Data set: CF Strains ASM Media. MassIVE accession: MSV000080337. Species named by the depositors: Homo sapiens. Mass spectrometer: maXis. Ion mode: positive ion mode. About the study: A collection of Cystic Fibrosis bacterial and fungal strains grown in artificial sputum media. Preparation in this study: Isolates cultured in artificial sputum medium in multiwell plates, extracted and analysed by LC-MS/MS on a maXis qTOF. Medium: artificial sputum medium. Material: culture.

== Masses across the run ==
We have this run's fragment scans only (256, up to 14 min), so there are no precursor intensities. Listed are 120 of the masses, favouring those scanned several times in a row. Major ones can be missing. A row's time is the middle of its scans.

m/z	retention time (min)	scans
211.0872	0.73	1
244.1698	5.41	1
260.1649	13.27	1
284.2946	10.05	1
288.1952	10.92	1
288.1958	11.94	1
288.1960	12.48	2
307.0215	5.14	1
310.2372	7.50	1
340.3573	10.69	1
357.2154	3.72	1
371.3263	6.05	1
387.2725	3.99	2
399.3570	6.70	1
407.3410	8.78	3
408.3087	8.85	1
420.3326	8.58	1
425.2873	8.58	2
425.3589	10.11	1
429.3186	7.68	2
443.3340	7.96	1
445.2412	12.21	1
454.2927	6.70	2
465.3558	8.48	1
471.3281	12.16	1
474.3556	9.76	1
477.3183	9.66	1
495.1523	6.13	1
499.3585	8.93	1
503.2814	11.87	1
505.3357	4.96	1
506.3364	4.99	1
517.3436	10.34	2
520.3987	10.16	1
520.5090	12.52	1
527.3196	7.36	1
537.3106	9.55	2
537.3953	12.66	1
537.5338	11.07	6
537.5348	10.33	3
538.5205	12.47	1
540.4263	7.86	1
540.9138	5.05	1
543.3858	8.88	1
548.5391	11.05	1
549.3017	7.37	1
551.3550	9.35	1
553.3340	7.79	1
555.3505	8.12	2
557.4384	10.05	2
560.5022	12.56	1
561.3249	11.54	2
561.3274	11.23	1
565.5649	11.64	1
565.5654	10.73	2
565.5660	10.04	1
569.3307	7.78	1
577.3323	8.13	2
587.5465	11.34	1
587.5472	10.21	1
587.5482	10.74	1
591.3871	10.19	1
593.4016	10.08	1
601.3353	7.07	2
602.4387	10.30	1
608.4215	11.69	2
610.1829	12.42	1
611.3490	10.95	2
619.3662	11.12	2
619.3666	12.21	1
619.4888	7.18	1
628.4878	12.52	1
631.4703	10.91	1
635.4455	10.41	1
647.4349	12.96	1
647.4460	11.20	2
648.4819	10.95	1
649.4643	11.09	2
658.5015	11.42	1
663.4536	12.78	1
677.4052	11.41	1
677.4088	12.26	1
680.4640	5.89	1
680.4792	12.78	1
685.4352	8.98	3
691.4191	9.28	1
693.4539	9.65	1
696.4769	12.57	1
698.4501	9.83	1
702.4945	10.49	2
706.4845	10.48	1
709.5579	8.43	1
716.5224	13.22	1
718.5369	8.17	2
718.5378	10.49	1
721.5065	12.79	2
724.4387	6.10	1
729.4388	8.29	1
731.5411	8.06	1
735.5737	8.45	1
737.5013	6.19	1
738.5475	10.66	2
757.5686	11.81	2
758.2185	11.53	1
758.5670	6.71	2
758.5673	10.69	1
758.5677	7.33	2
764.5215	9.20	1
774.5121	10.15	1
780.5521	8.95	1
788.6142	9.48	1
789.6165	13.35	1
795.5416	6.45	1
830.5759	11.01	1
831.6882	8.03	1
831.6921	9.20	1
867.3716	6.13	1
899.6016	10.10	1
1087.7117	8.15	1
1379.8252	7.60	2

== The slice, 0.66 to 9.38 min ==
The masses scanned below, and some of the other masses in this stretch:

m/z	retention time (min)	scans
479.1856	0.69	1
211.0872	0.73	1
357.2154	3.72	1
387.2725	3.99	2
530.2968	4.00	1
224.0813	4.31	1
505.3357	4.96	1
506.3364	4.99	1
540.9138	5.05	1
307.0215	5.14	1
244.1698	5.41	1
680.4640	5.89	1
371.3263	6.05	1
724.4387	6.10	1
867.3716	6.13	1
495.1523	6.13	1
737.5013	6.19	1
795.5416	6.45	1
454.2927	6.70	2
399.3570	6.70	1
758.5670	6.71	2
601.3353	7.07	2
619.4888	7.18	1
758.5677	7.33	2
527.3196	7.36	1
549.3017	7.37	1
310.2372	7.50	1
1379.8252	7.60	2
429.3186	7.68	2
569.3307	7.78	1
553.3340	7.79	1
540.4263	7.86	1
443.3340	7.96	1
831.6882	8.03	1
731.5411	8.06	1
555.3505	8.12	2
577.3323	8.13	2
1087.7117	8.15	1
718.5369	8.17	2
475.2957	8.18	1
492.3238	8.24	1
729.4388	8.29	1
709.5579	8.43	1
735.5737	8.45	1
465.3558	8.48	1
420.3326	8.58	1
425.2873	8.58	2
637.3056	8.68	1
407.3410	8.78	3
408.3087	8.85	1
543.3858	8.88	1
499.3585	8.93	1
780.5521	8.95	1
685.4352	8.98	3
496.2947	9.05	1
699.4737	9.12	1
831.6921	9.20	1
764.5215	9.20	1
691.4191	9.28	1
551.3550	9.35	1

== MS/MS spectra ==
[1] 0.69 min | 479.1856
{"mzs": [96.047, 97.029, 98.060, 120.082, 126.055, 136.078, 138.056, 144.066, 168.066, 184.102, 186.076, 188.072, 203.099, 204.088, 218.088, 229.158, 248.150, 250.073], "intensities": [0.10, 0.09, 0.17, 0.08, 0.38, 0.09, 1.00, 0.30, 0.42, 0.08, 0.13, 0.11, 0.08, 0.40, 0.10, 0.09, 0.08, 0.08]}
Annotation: Tentative composition C19H31N2O12+.
Annotated peaks:
97.029 C5H5O2+
98.060 C5H8NO+
120.082 C8H10N+
126.055 C6H8NO2+
138.056 C7H8NO2+
144.066 C6H10NO3+
168.066 C8H10NO3+
186.076 C8H12NO4+
188.072 C11H10NO2+
204.088 C8H14NO5+
229.158 C16H21O+
248.150 C11H22NO5+
250.073 C12H12NO5+

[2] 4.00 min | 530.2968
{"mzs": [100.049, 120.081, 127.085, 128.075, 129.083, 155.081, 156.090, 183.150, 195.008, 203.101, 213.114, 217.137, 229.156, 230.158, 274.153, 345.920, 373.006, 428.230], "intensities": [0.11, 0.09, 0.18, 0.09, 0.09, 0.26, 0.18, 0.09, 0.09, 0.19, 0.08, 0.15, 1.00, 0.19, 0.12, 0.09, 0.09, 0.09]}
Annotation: Tentative composition C27H40N5O6+.
Annotated peaks:
100.049 C3H6N3O+
120.081 C8H10N+
155.081 C7H11N2O2+
183.150 C10H19N2O+
213.114 C12H13N4+
229.156 C11H21N2O3+
428.230 C22H30N5O4+ (C5H10O2 lost)
Possible structures for C27H39N5O6 [M+H]+ (probability):
CCC(C)C(NC(=O)C1CCCN1C(=O)C(Cc1ccccc1)NC(=O)C1CCCN1C(=O)CN)C(=O)O, p=10%
CC(C)CC(NC(=O)C1CCCN1C(=O)C(Cc1ccccc1)NC(=O)C1CCCN1C(=O)CN)C(=O)O, p=5%
CC=C(NC(=O)C(C)N)C(=O)NC(Cc1ccccc1)C(=O)N1CCCC1C(=O)NC(CC(C)C)C(=O)O (in silico), p=3%
none of these, p=82%

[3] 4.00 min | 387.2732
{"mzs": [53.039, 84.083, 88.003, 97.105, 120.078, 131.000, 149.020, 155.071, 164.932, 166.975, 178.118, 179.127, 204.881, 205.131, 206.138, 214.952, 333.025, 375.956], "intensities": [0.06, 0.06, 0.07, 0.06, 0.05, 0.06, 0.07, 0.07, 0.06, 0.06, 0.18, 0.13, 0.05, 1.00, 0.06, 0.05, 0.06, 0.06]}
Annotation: Composition C20H36N4NaO2+; not identified further. This scan alone may not settle the call.
Annotated peaks:
53.039 C4H5+
179.127 C7H16N4Na+
205.131 C10H18N2NaO+ (C10H18N2O lost)

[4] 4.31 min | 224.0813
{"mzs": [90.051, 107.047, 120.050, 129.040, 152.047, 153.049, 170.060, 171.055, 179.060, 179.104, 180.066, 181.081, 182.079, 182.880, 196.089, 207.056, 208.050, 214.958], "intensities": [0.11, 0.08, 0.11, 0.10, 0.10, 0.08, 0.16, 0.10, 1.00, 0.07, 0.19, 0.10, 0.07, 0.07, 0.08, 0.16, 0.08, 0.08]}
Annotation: [M+H]+ of C13H9N3O, probably phenazine-1-carboxamide, NC(=O)c1cccc2nc3ccccc3nc12. Class: Diazanaphthalenes. This scan alone may not settle the call.
Annotated peaks:
170.060 C11H8NO+ (C2H2N2 lost)
171.055 C10H7N2O+ (C3H3N lost)
179.060 C12H7N2+ (CH3NO lost)
207.056 C13H7N2O+ (NH3 lost)
Possible structures for C13H9N3O [M+H]+ (probability):
phenazine-1-carboxamide, NC(=O)c1cccc2nc3ccccc3nc12, p=90%
none of these, p=10%

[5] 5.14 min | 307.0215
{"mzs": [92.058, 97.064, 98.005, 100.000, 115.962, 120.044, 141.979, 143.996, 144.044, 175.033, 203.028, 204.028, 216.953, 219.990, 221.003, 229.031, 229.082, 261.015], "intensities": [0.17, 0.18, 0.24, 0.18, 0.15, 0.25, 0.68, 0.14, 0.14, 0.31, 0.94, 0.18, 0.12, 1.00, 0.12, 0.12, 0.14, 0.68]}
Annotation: Tentative composition C13H11N2O3S2+. Class: Carboxylic acids and derivatives.
Annotated peaks:
98.005 C4H4NS+
115.962 C3H2NS2+ (C10H9NO3 lost)
120.044 C7H6NO+ (C6H5NO2S2 lost)
141.979 C5H4NS2+ (C8H7NO3 lost)
144.044 C9H6NO+ (C4H5NO2S2 lost)
175.033 C9H7N2S+ (C4H4O3S lost)
203.028 C10H7N2OS+ (C3H4O2S lost)
219.990 C10H6NOS2+ (C3H5NO2 lost)
221.003 C9H5N2O3S+ (C4H6S lost)
229.031 C13H9O2S+ (H2N2OS lost)
261.015 C12H9N2OS2+ (CH2O2 lost)
Possible structures for C13H10N2O3S2 [M+H]+ (probability):
O=C(O)C1CSC(c2csc(-c3ccccc3O)n2)=N1, p=38%
O=C(O)C1CSC(C=Cc2nc3ccc(O)cc3s2)=N1, p=6%
none of these, p=56%

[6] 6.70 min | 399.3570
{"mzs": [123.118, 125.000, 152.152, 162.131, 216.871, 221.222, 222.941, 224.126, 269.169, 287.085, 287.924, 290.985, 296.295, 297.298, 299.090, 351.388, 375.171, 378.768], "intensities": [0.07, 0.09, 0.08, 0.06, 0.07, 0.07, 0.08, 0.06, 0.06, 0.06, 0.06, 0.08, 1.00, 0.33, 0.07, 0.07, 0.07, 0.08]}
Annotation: C23H47N2O3+; most likely C23H46N2O3 as [M+H]+. No structure assigned.
Annotated peaks:
296.295 C19H38NO+ (C4H9NO2 lost)
Possible structures for C23H46N2O3 [M+H]+ (probability):
pendecamaine, CCCCCCCCCCCCCCCC(=O)NCCC[N+](C)(C)CC(=O)[O-], p=49%
none of these, p=51%

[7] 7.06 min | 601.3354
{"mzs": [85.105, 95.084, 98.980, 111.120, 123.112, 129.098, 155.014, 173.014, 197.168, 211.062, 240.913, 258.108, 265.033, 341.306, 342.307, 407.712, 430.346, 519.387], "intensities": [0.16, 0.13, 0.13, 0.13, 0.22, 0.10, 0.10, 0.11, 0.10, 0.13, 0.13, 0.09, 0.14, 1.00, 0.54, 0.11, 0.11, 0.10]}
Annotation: A weak lead: LPI 18:0, C27H53O12P, [M+H]+.
Annotated peaks:
211.062 C10H11O5+
341.306 C21H41O3+

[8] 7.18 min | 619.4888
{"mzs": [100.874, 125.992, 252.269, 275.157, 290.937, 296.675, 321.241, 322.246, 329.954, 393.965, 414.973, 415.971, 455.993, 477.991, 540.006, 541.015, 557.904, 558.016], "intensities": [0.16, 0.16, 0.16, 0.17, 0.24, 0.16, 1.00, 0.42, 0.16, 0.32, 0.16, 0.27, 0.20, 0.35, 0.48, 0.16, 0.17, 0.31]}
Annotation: Composition C36H68NaO6+; not identified further. This scan alone may not settle the call. Some main peaks are unassigned, so the spectrum may be mixed.

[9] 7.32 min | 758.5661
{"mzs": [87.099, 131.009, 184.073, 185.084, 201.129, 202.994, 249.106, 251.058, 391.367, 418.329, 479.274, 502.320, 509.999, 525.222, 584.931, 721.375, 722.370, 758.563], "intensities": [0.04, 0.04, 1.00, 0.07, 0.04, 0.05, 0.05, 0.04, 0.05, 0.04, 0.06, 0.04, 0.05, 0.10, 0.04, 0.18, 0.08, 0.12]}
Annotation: C42H81NO8P+; most likely C42H80NO8P as [M+H]+. No structure assigned.
Annotated peaks:
131.009 CH8O5P+
184.073 C5H15NO4P+
202.994 C3H8O8P+
479.274 C23H44O8P+
758.563 C42H81NO8P+ precursor

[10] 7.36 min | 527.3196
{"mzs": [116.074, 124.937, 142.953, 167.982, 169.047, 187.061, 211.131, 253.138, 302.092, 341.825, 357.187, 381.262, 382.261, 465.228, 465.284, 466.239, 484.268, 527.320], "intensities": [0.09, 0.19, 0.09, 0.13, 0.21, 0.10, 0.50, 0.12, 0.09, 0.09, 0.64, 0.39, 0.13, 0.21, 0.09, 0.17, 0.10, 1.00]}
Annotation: [M+Na]+ of C26H48O9; probably Rha-C10-C10, CCCCCCCC(CC(=O)O)OC(=O)CC(CCCCCCC)OC1OC(C)C(O)C(O)C1O or a near isomer.

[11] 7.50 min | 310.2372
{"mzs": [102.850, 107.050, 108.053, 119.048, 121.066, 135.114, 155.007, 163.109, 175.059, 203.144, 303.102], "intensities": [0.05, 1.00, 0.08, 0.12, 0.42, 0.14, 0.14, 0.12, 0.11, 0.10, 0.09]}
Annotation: Tentative composition C18H32NO3+.
Annotated peaks:
107.050 C7H7O+
119.048 C8H7O+

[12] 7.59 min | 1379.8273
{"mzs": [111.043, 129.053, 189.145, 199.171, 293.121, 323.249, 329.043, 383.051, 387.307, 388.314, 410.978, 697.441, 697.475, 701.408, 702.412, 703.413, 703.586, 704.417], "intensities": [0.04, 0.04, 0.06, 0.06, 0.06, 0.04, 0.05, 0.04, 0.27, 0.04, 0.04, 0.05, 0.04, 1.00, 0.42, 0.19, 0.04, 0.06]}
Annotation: Composition C68H124NaO26+; not identified further. Another ion of the same compound would help confirm this. Some main peaks are unassigned, so the spectrum may be mixed.

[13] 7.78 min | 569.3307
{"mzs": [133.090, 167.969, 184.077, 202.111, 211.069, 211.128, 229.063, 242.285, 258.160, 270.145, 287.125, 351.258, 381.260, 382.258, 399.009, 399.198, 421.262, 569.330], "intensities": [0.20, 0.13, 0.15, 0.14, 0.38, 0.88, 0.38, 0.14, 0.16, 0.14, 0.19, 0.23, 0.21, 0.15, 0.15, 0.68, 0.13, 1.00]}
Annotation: Tentative composition C28H50NaO10+. This scan alone may not settle the call.

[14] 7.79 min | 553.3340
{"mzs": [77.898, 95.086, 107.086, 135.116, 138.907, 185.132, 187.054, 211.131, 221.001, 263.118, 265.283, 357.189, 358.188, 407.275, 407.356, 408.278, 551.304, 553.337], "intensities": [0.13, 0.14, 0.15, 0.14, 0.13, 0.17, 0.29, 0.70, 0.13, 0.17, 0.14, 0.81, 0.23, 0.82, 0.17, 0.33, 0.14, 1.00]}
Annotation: Composition C28H50NaO9+; not identified further. This scan alone may not settle the call.

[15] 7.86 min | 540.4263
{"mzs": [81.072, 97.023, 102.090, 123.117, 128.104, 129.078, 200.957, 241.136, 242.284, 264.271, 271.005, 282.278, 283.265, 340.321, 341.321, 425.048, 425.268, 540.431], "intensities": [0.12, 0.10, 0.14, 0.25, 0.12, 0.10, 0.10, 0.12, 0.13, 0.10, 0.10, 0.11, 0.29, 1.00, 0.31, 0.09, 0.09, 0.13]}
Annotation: Tentative composition C31H58NO6+.
Annotated peaks:
102.090 C5H12NO+
123.117 C9H15+
242.284 C16H36N+
264.271 C18H34N+
282.278 C18H36NO+
283.265 C18H35O2+
340.321 C21H42NO2+
540.431 C31H58NO6+ precursor

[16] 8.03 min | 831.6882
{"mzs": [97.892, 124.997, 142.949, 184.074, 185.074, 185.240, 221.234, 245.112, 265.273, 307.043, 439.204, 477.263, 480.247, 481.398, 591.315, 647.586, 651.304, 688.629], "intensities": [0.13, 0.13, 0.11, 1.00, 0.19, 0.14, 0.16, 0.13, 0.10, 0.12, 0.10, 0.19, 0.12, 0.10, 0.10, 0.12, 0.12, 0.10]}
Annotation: Tentative composition C47H96N2O7P+.
Annotated peaks:
124.997 C4HN2O3+
184.074 C5H15NO4P+

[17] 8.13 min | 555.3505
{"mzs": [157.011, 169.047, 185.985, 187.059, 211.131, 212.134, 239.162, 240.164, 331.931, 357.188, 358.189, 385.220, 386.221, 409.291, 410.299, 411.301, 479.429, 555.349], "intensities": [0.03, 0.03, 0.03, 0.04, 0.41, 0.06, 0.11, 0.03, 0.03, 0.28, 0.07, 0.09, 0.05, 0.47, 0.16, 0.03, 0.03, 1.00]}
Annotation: [M+Na]+ of C28H52O9; a weak lead is CCCCCCCCCC(CC(=O)O)OC(=O)CC(CCCCCCC)OC1OC(C)C(O)C(O)C1O or something close to it. Class: Fatty Acyls.
Annotated peaks:
157.011 C4H6NaO5+
169.047 C6H10NaO4+
211.131 C10H20NaO3+
239.162 C12H24NaO3+
409.291 C22H42NaO5+ (C6H10O4 lost)
555.349 C28H52NaO9+ precursor
Possible structures for C28H52O9 [M+Na]+ (probability):
CCCCCCCCCC(CC(=O)O)OC(=O)CC(CCCCCCC)OC1OC(C)C(O)C(O)C1O, p=40%
CCCCCCCCCC(CC(=O)OC(CCCCCCC)CC(=O)O)OC1OC(C)C(O)C(O)C1O, p=15%
none of these, p=45%

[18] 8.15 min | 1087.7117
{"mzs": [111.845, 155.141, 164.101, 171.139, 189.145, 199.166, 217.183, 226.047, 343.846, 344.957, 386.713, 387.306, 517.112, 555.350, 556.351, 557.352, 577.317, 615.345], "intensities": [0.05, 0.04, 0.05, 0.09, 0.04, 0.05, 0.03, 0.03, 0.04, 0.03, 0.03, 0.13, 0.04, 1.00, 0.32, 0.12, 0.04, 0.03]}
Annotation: Comes out with scan 17, and together they fit one molecule, C28H52O9, as [M+Na]+ there and [2M+Na]+ here. That would make the ion C56H104NaO18+.

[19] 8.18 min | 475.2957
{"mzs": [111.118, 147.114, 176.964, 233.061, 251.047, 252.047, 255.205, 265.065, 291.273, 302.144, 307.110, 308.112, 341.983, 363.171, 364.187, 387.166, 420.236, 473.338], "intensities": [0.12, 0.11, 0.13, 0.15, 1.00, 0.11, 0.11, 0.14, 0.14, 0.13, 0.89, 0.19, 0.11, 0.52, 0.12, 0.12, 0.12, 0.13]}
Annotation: Tentative composition C28H44O4P+. Class: Organic phosphoric acids and derivatives.
Annotated peaks:
307.110 C16H20O4P+ (C12H24 lost)
363.171 C20H28O4P+ (C8H16 lost)
Possible structures for C28H43O4P [M+H]+ (probability):
bis(4-tert-butylphenyl) 2-ethylhexyl phosphate, CCCCC(CC)COP(=O)(Oc1ccc(C(C)(C)C)cc1)Oc1ccc(C(C)(C)C)cc1, p=29%
CC(C)(C)CC(C)(C)c1ccc(OP(=O)(O)Oc2ccc(C(C)(C)CC(C)(C)C)cc2)cc1, p=16%
none of these, p=55%

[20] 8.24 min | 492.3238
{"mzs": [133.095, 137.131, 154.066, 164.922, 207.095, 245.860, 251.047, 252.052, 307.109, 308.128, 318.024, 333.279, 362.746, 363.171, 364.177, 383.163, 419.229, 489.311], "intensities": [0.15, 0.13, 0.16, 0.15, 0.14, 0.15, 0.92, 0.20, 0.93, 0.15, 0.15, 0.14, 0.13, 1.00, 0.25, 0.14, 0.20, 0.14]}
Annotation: Tentative composition C28H47NO4P+.

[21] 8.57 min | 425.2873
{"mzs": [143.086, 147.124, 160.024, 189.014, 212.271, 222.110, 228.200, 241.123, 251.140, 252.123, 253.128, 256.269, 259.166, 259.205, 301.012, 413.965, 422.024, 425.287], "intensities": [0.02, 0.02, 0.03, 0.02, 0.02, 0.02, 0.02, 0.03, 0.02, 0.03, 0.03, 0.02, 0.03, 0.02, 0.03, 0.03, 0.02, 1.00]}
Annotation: Tentative composition C22H42NaO6+. Another ion of the same compound would help confirm this.

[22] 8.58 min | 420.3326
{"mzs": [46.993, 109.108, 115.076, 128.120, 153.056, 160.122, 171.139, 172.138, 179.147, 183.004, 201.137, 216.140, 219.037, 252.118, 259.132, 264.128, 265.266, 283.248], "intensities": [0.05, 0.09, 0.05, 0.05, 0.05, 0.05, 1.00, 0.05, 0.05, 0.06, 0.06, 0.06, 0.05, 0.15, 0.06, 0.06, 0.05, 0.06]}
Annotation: Tentative composition C22H46NO6+.
Annotated peaks:
115.076 C6H11O2+
171.139 C10H19O2+
216.140 C14H18NO+

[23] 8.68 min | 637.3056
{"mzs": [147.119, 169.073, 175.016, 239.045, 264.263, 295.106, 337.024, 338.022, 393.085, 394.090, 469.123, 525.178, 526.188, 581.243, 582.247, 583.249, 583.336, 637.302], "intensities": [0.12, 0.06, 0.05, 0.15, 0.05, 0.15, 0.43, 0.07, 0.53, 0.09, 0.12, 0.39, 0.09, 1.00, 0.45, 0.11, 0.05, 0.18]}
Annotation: Tentative composition C33H51O8P2+.
Annotated peaks:
175.016 C6H8O4P+
295.106 C8H25O7P2+
393.085 C15H23O8P2+
525.178 C25H35O8P2+ (C8H16 lost)
581.243 C29H43O8P2+ (C4H8 lost)
637.302 C33H51O8P2+ precursor
Possible structures for C33H50O8P2 [M+H]+ (probability):
CC(C)(C)c1ccc(OP2(=O)OCC3(CO2)COP(=O)(Oc2ccc(C(C)(C)C)cc2C(C)(C)C)OC3)c(C(C)(C)C)c1, p=47%
none of these, p=53%

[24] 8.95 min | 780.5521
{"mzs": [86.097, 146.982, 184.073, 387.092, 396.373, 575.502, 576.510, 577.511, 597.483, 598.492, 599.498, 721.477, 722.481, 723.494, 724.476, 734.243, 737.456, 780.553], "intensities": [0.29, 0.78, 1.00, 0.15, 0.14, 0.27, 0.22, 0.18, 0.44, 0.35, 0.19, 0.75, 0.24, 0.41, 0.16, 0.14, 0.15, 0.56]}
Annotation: Tentative composition C42H80NNaO8P+. Class: Glycerophospholipids.
Annotated peaks:
86.097 C5H12N+
146.982 C2H5NaO4P+
721.477 C39H71NaO8P+ (C3H9N lost)
723.494 C39H73NaO8P+ (C3H7N lost)
780.553 C42H80NNaO8P+ precursor

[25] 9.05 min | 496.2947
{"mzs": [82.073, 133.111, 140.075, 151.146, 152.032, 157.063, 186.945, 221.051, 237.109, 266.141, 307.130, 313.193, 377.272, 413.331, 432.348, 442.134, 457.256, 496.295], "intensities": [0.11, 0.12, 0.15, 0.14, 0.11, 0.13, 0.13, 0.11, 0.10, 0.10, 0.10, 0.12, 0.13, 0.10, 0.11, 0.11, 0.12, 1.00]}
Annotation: Tentative composition C28H44NNaO3P+. Another ion of the same compound would help confirm this.

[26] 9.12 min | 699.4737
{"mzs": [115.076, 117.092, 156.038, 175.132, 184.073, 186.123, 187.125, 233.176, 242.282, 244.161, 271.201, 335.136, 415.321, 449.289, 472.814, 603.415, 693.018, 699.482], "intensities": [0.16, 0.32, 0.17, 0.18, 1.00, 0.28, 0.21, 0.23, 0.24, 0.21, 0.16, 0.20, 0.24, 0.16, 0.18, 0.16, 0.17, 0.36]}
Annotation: Tentative composition C37H68N2O8P+.
Annotated peaks:
115.076 C6H11O2+
117.092 C6H13O2+
175.132 C9H19O3+
184.073 C5H15NO4P+
271.201 C14H27N2O3+
335.136 C13H24N2O6P+

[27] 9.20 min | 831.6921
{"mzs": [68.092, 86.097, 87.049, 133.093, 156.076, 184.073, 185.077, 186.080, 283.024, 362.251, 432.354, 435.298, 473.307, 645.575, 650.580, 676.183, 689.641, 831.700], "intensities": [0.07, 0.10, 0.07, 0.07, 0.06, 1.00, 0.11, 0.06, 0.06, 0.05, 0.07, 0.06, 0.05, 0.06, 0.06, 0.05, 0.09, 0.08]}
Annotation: Tentative composition C47H96N2O7P+.
Annotated peaks:
86.097 C5H12N+
184.073 C5H15NO4P+
650.580 C37H81NO5P+ (C10H15NO2 lost)
831.700 C47H96N2O7P+ precursor

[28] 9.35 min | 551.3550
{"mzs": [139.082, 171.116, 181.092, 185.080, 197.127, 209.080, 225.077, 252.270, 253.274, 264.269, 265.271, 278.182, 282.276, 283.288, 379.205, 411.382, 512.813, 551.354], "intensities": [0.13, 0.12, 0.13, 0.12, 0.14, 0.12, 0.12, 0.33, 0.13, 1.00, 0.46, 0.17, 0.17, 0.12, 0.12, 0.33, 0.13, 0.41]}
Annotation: Tentative composition C29H52NaO8+. This scan alone may not settle the call. Some main peaks are unassigned, so the spectrum may be mixed.

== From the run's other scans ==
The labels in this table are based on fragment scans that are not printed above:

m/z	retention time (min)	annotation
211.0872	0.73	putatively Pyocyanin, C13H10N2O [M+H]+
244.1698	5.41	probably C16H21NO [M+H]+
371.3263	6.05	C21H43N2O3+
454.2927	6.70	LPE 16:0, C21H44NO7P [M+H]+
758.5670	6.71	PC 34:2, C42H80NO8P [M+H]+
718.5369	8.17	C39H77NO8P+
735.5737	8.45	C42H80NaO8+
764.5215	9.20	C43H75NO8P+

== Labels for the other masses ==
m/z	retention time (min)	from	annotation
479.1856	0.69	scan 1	tentatively C19H31N2O12+
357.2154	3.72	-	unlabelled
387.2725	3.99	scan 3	probably C20H36N4NaO2+
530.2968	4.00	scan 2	tentatively C27H40N5O6+
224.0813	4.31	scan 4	likely phenazine-1-carboxamide, C13H9N3O [M+H]+
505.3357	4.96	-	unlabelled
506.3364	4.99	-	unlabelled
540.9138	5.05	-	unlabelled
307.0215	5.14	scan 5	tentatively C13H11N2O3S2+
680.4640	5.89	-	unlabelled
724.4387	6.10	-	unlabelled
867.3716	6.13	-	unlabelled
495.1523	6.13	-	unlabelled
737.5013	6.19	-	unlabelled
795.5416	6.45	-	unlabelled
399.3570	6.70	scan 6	probably C23H46N2O3 [M+H]+
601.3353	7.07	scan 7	tentatively LPI 18:0, C27H53O12P [M+H]+
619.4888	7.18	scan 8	probably C36H68NaO6+ (the spectrum may be mixed)
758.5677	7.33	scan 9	probably C42H80NO8P [M+H]+
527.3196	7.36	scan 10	likely Rha-C10-C10 or an isomer, C26H48O9 [M+Na]+
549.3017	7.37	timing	probably [M+2Na-H]+ of the molecule that gives 527.3196 (likely Rha-C10-C10 or an isomer)
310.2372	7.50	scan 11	tentatively C18H32NO3+
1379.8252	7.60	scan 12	probably C68H124NaO26+ (the spectrum may be mixed)
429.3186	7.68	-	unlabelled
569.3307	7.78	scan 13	tentatively C28H50NaO10+
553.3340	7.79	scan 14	probably C28H50NaO9+
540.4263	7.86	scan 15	tentatively C31H58NO6+
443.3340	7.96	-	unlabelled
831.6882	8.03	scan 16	tentatively C47H96N2O7P+
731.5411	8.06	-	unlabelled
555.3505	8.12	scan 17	tentatively CCCCCCCCCC(CC(=O)O)OC(=O)CC(CCCCCCC)OC1OC(C)C(O)C(O)C1O or an isomer, C28H52O9 [M+Na]+
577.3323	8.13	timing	probably [M+2Na-H]+ of the molecule that gives 555.3505 (C28H52O9)
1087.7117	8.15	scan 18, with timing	probably [2M+Na]+ of the molecule that gives 555.3505 (C28H52O9)
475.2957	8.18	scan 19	tentatively C28H44O4P+
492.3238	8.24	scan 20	tentatively C28H47NO4P+
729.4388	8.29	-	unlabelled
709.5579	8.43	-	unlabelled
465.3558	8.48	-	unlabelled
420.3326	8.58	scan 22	tentatively C22H46NO6+
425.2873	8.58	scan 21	tentatively C22H42NaO6+
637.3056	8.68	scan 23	tentatively C33H51O8P2+
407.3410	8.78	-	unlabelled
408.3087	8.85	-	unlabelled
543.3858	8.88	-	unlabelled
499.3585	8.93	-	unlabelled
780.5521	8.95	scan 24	tentatively C42H80NNaO8P+
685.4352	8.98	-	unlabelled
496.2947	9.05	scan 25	tentatively C28H44NNaO3P+
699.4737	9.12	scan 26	tentatively C37H68N2O8P+
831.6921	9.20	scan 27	tentatively C47H96N2O7P+
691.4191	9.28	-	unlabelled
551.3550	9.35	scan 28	tentatively C29H52NaO8+ (the spectrum may be mixed)

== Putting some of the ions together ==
- At 7.36 min, 2 masses probably come from one molecule, likely Rha-C10-C10 or an isomer (C26H48O9): 527.3196 [M+Na]+ and 549.3017 [M+2Na-H]+.
- At 8.12 min, 3 masses probably come from one molecule, tentatively CCCCCCCCCC(CC(=O)O)OC(=O)CC(CCCCCCC)OC1OC(C)C(O)C(O)C1O or an isomer (C28H52O9): 555.3505 [M+Na]+, 577.3323 [M+2Na-H]+ and 1087.7117 [2M+Na]+.